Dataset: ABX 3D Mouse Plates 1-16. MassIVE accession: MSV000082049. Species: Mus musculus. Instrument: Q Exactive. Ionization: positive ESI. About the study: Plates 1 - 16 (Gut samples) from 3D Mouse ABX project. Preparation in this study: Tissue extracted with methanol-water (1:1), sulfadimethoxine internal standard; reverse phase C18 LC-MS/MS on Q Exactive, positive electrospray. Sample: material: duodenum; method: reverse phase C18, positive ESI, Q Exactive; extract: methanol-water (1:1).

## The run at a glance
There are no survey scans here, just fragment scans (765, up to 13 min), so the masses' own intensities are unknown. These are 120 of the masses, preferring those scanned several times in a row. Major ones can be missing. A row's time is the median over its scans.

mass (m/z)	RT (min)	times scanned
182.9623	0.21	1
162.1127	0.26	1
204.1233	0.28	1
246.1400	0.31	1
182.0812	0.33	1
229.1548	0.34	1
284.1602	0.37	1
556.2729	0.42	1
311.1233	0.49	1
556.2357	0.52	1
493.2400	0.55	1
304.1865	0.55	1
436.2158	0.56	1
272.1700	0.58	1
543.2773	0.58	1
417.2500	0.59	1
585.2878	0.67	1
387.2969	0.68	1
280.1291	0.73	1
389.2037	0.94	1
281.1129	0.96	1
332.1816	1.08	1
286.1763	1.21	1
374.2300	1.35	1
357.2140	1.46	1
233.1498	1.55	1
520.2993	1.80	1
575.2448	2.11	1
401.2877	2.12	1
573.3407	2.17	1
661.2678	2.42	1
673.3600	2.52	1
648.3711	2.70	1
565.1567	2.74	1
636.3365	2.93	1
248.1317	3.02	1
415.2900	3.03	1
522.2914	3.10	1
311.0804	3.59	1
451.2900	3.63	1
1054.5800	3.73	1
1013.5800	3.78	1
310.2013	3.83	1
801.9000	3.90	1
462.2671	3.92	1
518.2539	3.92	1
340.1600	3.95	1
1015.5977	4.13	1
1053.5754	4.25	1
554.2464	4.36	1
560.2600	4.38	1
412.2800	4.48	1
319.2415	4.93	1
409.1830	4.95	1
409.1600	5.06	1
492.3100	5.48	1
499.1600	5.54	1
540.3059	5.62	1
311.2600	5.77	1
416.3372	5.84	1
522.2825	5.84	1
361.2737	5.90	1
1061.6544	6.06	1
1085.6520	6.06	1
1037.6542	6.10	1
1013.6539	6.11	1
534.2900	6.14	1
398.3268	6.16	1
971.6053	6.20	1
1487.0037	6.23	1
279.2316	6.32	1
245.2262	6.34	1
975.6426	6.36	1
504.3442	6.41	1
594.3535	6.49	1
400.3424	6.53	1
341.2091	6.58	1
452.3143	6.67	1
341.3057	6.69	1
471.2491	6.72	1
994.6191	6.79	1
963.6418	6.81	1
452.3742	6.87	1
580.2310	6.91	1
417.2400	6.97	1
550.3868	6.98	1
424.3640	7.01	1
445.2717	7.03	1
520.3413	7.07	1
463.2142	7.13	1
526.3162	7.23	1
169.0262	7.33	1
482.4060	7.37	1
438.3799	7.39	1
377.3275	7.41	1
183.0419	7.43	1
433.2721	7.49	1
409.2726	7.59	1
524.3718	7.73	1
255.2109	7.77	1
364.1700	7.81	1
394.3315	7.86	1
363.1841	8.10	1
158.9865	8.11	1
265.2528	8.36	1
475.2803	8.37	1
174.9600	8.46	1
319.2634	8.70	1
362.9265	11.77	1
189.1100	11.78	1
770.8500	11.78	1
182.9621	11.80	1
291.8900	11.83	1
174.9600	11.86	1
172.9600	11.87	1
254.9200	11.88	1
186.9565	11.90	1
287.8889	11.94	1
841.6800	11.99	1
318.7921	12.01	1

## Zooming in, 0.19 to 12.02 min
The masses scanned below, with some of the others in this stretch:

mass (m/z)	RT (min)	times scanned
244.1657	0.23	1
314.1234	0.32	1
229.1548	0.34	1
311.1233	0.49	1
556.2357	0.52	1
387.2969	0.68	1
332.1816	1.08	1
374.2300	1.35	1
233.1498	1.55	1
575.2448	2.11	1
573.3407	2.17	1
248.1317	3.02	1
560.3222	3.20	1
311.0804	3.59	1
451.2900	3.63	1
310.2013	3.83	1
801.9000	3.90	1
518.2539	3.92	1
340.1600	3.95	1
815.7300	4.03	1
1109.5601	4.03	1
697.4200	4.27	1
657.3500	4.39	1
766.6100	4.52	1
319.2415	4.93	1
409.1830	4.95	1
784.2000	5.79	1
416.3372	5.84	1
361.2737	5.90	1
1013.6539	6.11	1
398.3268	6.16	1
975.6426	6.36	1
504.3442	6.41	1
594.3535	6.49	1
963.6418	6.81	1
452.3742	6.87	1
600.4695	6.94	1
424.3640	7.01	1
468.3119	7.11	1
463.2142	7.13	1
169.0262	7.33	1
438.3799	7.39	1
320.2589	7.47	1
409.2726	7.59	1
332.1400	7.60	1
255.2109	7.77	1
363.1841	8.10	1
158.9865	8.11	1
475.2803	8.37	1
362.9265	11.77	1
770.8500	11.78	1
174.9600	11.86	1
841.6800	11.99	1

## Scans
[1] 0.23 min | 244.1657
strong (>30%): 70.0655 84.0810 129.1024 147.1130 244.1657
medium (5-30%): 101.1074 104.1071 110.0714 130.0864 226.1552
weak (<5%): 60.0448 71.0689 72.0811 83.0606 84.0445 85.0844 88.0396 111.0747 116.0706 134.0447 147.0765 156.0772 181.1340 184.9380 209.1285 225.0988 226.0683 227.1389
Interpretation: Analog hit: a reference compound | CCCC=CC(=O)NC(CCCCN)C(=O)O | [M+H]+ | delta +0.9952 | +N -CH. 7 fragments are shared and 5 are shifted. Likely C11H21N3O3, observed as [M+H]+. The formula is firmer than the structure.
Annotated peaks:
  244.1657 C11H22N3O3+ precursor
  227.1389 C11H19N2O3+ (loss of NH3)
  226.1552 C11H20N3O2+ (loss of H2O)
  181.1340 C10H17N2O+ (loss of CH5NO2)
  156.0772 C6H10N3O2+ (loss of C5H12O)
  147.1130 C6H15N2O2+ (loss of C5H7NO)
  130.0864 C6H12NO2+
  129.1024 C6H13N2O+
  110.0714 C5H8N3+
  101.1074 C5H13N2+
  84.0810 C5H10N+
  84.0445 C4H6NO+
  72.0811 C4H10N+
  70.0655 C4H8N+

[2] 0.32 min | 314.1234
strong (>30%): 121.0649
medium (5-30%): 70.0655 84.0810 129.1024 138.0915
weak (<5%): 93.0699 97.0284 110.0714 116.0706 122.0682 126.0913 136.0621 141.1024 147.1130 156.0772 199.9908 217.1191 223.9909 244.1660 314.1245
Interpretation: C14H20NO7+; most likely C14H19NO7 as [M+H]+. No structure assigned. (p = 0.98). Likely class: Organooxygen compounds.
Annotated peaks:
  314.1245 C14H20NO7+ precursor
  138.0915 C8H12NO+
  121.0649 C8H9O+
  84.0810 C5H10N+
  70.0655 C4H8N+
Candidates for C14H19NO7 [M+H]+, with the chance of each:
  29% Tyramine glucuronide, NCCc1ccc(OC2OC(C(=O)O)C(O)C(O)C2O)cc1
  71% something else

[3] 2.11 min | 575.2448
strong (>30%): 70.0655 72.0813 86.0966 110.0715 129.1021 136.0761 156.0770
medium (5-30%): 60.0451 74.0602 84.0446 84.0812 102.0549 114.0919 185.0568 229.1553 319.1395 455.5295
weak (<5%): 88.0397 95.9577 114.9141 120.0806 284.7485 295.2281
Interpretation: C26H35N6O9+; most likely C26H34N6O9 as [M+H]+. No structure assigned. (p = 0.98). Likely class: Polypeptides.
Annotated peaks:
  295.2281 C18H31O3+
  229.1553 C11H21N2O3+
  156.0770 C6H10N3O2+
  136.0761 C8H10NO+
  129.1021 C6H13N2O+
  120.0806 C8H10N+
  114.0919 C6H12NO+
  110.0715 C5H8N3+
  102.0549 C4H8NO2+
  88.0397 C3H6NO2+
  86.0966 C5H12N+
  84.0812 C5H10N+
  84.0446 C4H6NO+
  74.0602 C3H8NO+
  72.0813 C4H10N+
  70.0655 C4H8N+
  60.0451 C2H6NO+
Candidates for C26H34N6O9 [M+H]+, with the chance of each:
  11% CC(=O)NC(C(=O)NC(CC(=O)O)C(=O)NC(Cc1ccc(O)cc1)C(=O)NC(Cc1cnc[nH]1)C(=O)O)C(C)C (in silico)
  89% something else

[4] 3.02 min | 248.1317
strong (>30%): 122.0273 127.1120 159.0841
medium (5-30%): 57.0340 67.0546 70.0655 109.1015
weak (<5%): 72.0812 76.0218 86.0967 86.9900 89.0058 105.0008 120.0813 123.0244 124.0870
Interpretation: C11H22NO3S+; most likely C11H21NO3S as [M+H]+. No structure assigned. (p = 0.98). Likely class: Carboxylic acids and derivatives.
Annotated peaks:
  159.0841 C8H15OS+ (loss of C3H7NO2)
  127.1120 C8H15O+
  122.0273 C3H8NO2S+
  109.1015 C8H13+
  89.0058 C3H5OS+
  70.0655 C4H8N+
  67.0546 C5H7+
  57.0340 C3H5O+
Candidates for C11H21NO3S [M+H]+, with the chance of each:
  10% CCCCCC(=O)CCSCC(N)C(=O)O (in silico)
  90% something else

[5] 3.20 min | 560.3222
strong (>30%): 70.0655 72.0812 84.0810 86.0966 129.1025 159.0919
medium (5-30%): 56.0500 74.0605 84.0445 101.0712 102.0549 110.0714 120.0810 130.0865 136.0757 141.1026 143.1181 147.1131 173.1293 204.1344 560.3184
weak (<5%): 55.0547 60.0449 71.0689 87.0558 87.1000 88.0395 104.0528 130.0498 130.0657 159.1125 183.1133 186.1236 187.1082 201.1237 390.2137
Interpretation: Low-mass fragments fit 159.0919 C10H11N2+, 147.1131 C6H15N2O2+, 143.1181 C7H15N2O+, 141.1026 C7H13N2O+, 130.0865 C6H12NO2+, 129.1025 C6H13N2O+, 120.0810 C8H10N+, 110.0714 C5H8N3+, 102.0549 C4H8NO2+, 101.0712 C4H9N2O+, 86.0966 C5H12N+, 84.0810 C5H10N+, 84.0445 C4H6NO+, 74.0605 C3H8NO+, 72.0812 C4H10N+, 70.0655 C4H8N+, 56.0500 C3H6N+.

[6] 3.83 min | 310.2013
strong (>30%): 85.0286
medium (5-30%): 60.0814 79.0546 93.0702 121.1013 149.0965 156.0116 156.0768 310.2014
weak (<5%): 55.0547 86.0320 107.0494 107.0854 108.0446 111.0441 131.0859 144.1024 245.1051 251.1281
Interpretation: Lipid: CAR 10:3 (C17H27NO4, [M+H]+). Double-bond position and branching are not determined.
Annotated peaks:
  310.2014 C17H28NO4+ precursor
  251.1281 C14H19O4+ (loss of C3H9N)
  149.0965 C10H13O+
  121.1013 C9H13+
  93.0702 C7H9+
  85.0286 C4H5O2+
  79.0546 C6H7+
  60.0814 C3H10N+

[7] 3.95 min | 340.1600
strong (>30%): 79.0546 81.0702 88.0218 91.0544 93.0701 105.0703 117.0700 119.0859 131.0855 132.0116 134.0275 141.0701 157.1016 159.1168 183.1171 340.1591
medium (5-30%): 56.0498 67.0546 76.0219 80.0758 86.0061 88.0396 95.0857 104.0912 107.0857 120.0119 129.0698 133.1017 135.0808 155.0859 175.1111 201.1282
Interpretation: Ion formula C17H26NO4S+; adduct and structure open. (p = 0.91).
Annotated peaks:
  340.1591 C17H26NO4S+ precursor
  201.1282 C14H17O+
  183.1171 C14H15+
  175.1111 C12H15O+
  159.1168 C12H15+
  157.1016 C12H13+
  155.0859 C12H11+
  141.0701 C11H9+
  135.0808 C9H11O+
  134.0275 C4H8NO2S+
  133.1017 C10H13+
  132.0116 C4H6NO2S+
  131.0855 C10H11+
  129.0698 C10H9+
  120.0119 C3H6NO2S+
  119.0859 C9H11+
  117.0700 C9H9+
  107.0857 C8H11+
  105.0703 C8H9+
  95.0857 C7H11+
  93.0701 C7H9+
  91.0544 C7H7+
  88.0396 C3H6NO2+
  88.0218 C3H6NS+
  86.0061 C3H4NS+
  81.0702 C6H9+
  79.0546 C6H7+
  76.0219 C2H6NS+
  67.0546 C5H7+
  56.0498 C3H6N+

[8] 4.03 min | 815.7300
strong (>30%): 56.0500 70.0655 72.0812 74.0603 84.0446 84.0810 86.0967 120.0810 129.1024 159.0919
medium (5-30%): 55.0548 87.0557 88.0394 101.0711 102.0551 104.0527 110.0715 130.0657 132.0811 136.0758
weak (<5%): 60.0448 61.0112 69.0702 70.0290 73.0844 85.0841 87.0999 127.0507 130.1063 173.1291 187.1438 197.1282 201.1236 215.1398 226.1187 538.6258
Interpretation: Low-mass fragments fit 159.0919 C10H11N2+, 136.0758 C8H10NO+, 132.0811 C9H10N+, 130.0657 C9H8N+, 129.1024 C6H13N2O+, 120.0810 C8H10N+, 110.0715 C5H8N3+, 102.0551 C4H8NO2+, 101.0711 C4H9N2O+, 88.0394 C3H6NO2+, 87.0557 C3H7N2O+, 86.0967 C5H12N+, 84.0810 C5H10N+, 84.0446 C4H6NO+, 74.0603 C3H8NO+, 72.0812 C4H10N+, 70.0655 C4H8N+, 56.0500 C3H6N+, 55.0548 C4H7+.

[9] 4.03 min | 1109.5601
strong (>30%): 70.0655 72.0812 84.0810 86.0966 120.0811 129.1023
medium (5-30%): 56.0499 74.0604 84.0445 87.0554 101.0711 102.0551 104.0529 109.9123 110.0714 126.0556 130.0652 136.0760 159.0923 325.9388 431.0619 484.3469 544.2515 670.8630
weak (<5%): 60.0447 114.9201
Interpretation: Low-mass fragments fit 159.0923 C10H11N2+, 136.0760 C8H10NO+, 130.0652 C9H8N+, 129.1023 C6H13N2O+, 126.0556 C6H8NO2+, 120.0811 C8H10N+, 110.0714 C5H8N3+, 102.0551 C4H8NO2+, 101.0711 C4H9N2O+, 87.0554 C3H7N2O+, 86.0966 C5H12N+, 84.0810 C5H10N+, 84.0445 C4H6NO+, 74.0604 C3H8NO+, 72.0812 C4H10N+, 70.0655 C4H8N+, 56.0499 C3H6N+.

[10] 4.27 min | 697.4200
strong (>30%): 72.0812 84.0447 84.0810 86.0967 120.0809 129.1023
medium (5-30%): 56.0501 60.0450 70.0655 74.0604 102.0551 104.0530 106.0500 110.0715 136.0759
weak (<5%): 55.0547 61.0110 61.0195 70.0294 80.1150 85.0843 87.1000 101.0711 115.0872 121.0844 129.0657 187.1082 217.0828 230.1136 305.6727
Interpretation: Low-mass fragments fit 136.0759 C8H10NO+, 129.1023 C6H13N2O+, 120.0809 C8H10N+, 110.0715 C5H8N3+, 106.0500 C3H8NO3+, 102.0551 C4H8NO2+, 86.0967 C5H12N+, 84.0810 C5H10N+, 84.0447 C4H6NO+, 74.0604 C3H8NO+, 72.0812 C4H10N+, 70.0655 C4H8N+, 60.0450 C2H6NO+, 56.0501 C3H6N+.

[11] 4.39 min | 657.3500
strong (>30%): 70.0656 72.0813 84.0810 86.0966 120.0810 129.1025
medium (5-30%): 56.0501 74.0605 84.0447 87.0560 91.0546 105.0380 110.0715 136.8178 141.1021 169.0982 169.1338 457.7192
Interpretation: Low-mass fragments fit 169.1338 C9H17N2O+, 129.1025 C6H13N2O+, 120.0810 C8H10N+, 110.0715 C5H8N3+, 91.0546 C7H7+, 87.0560 C3H7N2O+, 86.0966 C5H12N+, 84.0810 C5H10N+, 84.0447 C4H6NO+, 74.0605 C3H8NO+, 72.0813 C4H10N+, 70.0656 C4H8N+, 56.0501 C3H6N+.

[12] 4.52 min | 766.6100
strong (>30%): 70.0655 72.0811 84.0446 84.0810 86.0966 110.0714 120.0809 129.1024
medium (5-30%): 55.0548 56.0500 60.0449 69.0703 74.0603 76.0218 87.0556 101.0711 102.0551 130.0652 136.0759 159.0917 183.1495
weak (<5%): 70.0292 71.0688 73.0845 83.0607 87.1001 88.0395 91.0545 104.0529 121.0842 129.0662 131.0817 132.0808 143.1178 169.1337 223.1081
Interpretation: Low-mass fragments fit 159.0917 C10H11N2+, 136.0759 C8H10NO+, 130.0652 C9H8N+, 129.1024 C6H13N2O+, 120.0809 C8H10N+, 110.0714 C5H8N3+, 102.0551 C4H8NO2+, 101.0711 C4H9N2O+, 87.0556 C3H7N2O+, 86.0966 C5H12N+, 84.0810 C5H10N+, 84.0446 C4H6NO+, 74.0603 C3H8NO+, 72.0811 C4H10N+, 70.0655 C4H8N+, 69.0703 C5H9+, 60.0449 C2H6NO+, 56.0500 C3H6N+, 55.0548 C4H7+.

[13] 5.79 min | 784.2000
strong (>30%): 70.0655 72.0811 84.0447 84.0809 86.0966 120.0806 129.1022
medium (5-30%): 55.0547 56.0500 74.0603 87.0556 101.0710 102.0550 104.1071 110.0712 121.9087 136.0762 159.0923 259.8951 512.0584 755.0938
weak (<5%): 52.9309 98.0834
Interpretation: Low-mass fragments fit 159.0923 C10H11N2+, 136.0762 C8H10NO+, 120.0806 C8H10N+, 110.0712 C5H8N3+, 104.1071 C5H14NO+, 102.0550 C4H8NO2+, 101.0710 C4H9N2O+, 87.0556 C3H7N2O+, 86.0966 C5H12N+, 84.0809 C5H10N+, 84.0447 C4H6NO+, 74.0603 C3H8NO+, 72.0811 C4H10N+, 70.0655 C4H8N+, 56.0500 C3H6N+, 55.0547 C4H7+.

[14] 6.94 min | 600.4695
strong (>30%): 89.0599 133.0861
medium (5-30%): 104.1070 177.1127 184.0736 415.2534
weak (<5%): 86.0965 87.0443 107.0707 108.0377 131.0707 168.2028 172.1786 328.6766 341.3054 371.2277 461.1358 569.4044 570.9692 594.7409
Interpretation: Ion formula C30H66NO10+; adduct and structure open. (p = 0.99). Likely class: Organooxygen compounds.
Annotated peaks:
  415.2534 C18H39O10+
  177.1127 C8H17O4+
  133.0861 C6H13O3+
  89.0599 C4H9O2+
  87.0443 C4H7O2+

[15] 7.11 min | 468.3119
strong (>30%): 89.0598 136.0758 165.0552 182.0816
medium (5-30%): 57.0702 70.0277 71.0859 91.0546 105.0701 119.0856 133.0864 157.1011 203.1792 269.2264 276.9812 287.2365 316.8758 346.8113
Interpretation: Level 3: C29H41NO4 | [M+H]+ | FA 20:4 amide of tyrosine or isomer. Class: N-acyl amide.
Annotated peaks:
  287.2365 C20H31O+
  269.2264 C20H29+
  203.1792 C15H23+
  182.0816 C9H12NO3+
  165.0552 C9H9O3+
  157.1011 C12H13+
  136.0758 C8H10NO+
  119.0856 C9H11+
  105.0701 C8H9+
  91.0546 C7H7+
  71.0859 C5H11+
  57.0702 C4H9+

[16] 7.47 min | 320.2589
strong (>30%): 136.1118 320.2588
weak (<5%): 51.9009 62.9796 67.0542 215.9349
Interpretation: Ion formula C20H34NO2+; adduct and structure open. (p = 0.92).
Annotated peaks:
  320.2588 C20H34NO2+ precursor
  136.1118 C9H14N+
  67.0542 C5H7+
Candidates, with the chance of each:
  12% Pictamine, CCCCC=CC=CC1CCCC2CCC(OC(C)=O)C(C)N12 as [M+H]+
  3% Methyltestosterone, CC12CCC(=O)C=C1CCC1C2CCC2(C)C1CCC2(C)O as [M+NH4]+
  85% something else

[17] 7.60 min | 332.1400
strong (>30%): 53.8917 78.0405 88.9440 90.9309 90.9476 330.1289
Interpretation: Reads as iron adduct ion (FeC14H27N3ONa+). This scan alone may not settle the call. (p = 0.71)

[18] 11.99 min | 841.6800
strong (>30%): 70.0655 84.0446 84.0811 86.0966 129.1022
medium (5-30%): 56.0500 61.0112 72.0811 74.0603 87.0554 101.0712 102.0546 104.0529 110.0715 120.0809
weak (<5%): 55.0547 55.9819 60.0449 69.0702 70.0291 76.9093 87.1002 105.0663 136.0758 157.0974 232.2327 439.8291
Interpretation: Low-mass fragments fit 120.0809 C8H10N+, 110.0715 C5H8N3+, 102.0546 C4H8NO2+, 101.0712 C4H9N2O+, 87.0554 C3H7N2O+, 86.0966 C5H12N+, 84.0811 C5H10N+, 84.0446 C4H6NO+, 74.0603 C3H8NO+, 72.0811 C4H10N+, 70.0655 C4H8N+, 56.0500 C3H6N+.

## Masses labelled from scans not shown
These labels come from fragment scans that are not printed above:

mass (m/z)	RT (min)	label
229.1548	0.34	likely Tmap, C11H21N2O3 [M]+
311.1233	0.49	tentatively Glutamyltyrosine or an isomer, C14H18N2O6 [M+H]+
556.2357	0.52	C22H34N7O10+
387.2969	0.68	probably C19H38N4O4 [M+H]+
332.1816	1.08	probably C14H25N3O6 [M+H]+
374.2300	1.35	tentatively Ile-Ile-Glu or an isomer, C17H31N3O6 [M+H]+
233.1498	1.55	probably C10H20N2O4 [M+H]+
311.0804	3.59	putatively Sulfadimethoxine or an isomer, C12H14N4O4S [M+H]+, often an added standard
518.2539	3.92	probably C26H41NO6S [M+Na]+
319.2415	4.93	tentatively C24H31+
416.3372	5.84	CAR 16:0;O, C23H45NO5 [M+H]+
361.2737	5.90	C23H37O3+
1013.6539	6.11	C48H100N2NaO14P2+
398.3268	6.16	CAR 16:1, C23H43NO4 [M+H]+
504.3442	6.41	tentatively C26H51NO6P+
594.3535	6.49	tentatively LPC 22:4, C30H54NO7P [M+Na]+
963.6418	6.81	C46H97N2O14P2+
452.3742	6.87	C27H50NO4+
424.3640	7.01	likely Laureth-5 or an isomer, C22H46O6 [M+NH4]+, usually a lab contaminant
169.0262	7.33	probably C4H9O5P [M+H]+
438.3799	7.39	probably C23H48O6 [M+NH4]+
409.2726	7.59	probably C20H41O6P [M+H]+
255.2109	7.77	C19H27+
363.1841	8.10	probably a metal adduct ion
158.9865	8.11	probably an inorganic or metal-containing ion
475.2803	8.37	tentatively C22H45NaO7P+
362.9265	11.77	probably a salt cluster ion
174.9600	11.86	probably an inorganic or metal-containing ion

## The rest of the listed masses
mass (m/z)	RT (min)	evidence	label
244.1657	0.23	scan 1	probably C11H21N3O3 [M+H]+
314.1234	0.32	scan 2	probably C14H19NO7 [M+H]+
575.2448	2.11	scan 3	probably C26H34N6O9 [M+H]+
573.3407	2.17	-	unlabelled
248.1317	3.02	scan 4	probably C11H21NO3S [M+H]+
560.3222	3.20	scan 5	unlabelled
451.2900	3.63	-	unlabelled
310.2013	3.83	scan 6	CAR 10:3, C17H27NO4 [M+H]+
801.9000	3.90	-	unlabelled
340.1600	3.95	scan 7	C17H26NO4S+
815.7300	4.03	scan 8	unlabelled
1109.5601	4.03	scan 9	unlabelled
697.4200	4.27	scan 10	unlabelled
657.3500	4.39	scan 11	unlabelled
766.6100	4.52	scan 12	unlabelled
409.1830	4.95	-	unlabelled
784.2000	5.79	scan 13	unlabelled
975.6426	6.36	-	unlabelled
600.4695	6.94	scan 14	C30H66NO10+
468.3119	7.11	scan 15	tentatively FA 20:4 amide of tyrosine or an isomer, C29H41NO4 [M+H]+
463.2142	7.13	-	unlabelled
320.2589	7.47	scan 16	C20H34NO2+
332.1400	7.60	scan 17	probably an iron adduct ion
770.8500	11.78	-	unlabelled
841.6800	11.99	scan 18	unlabelled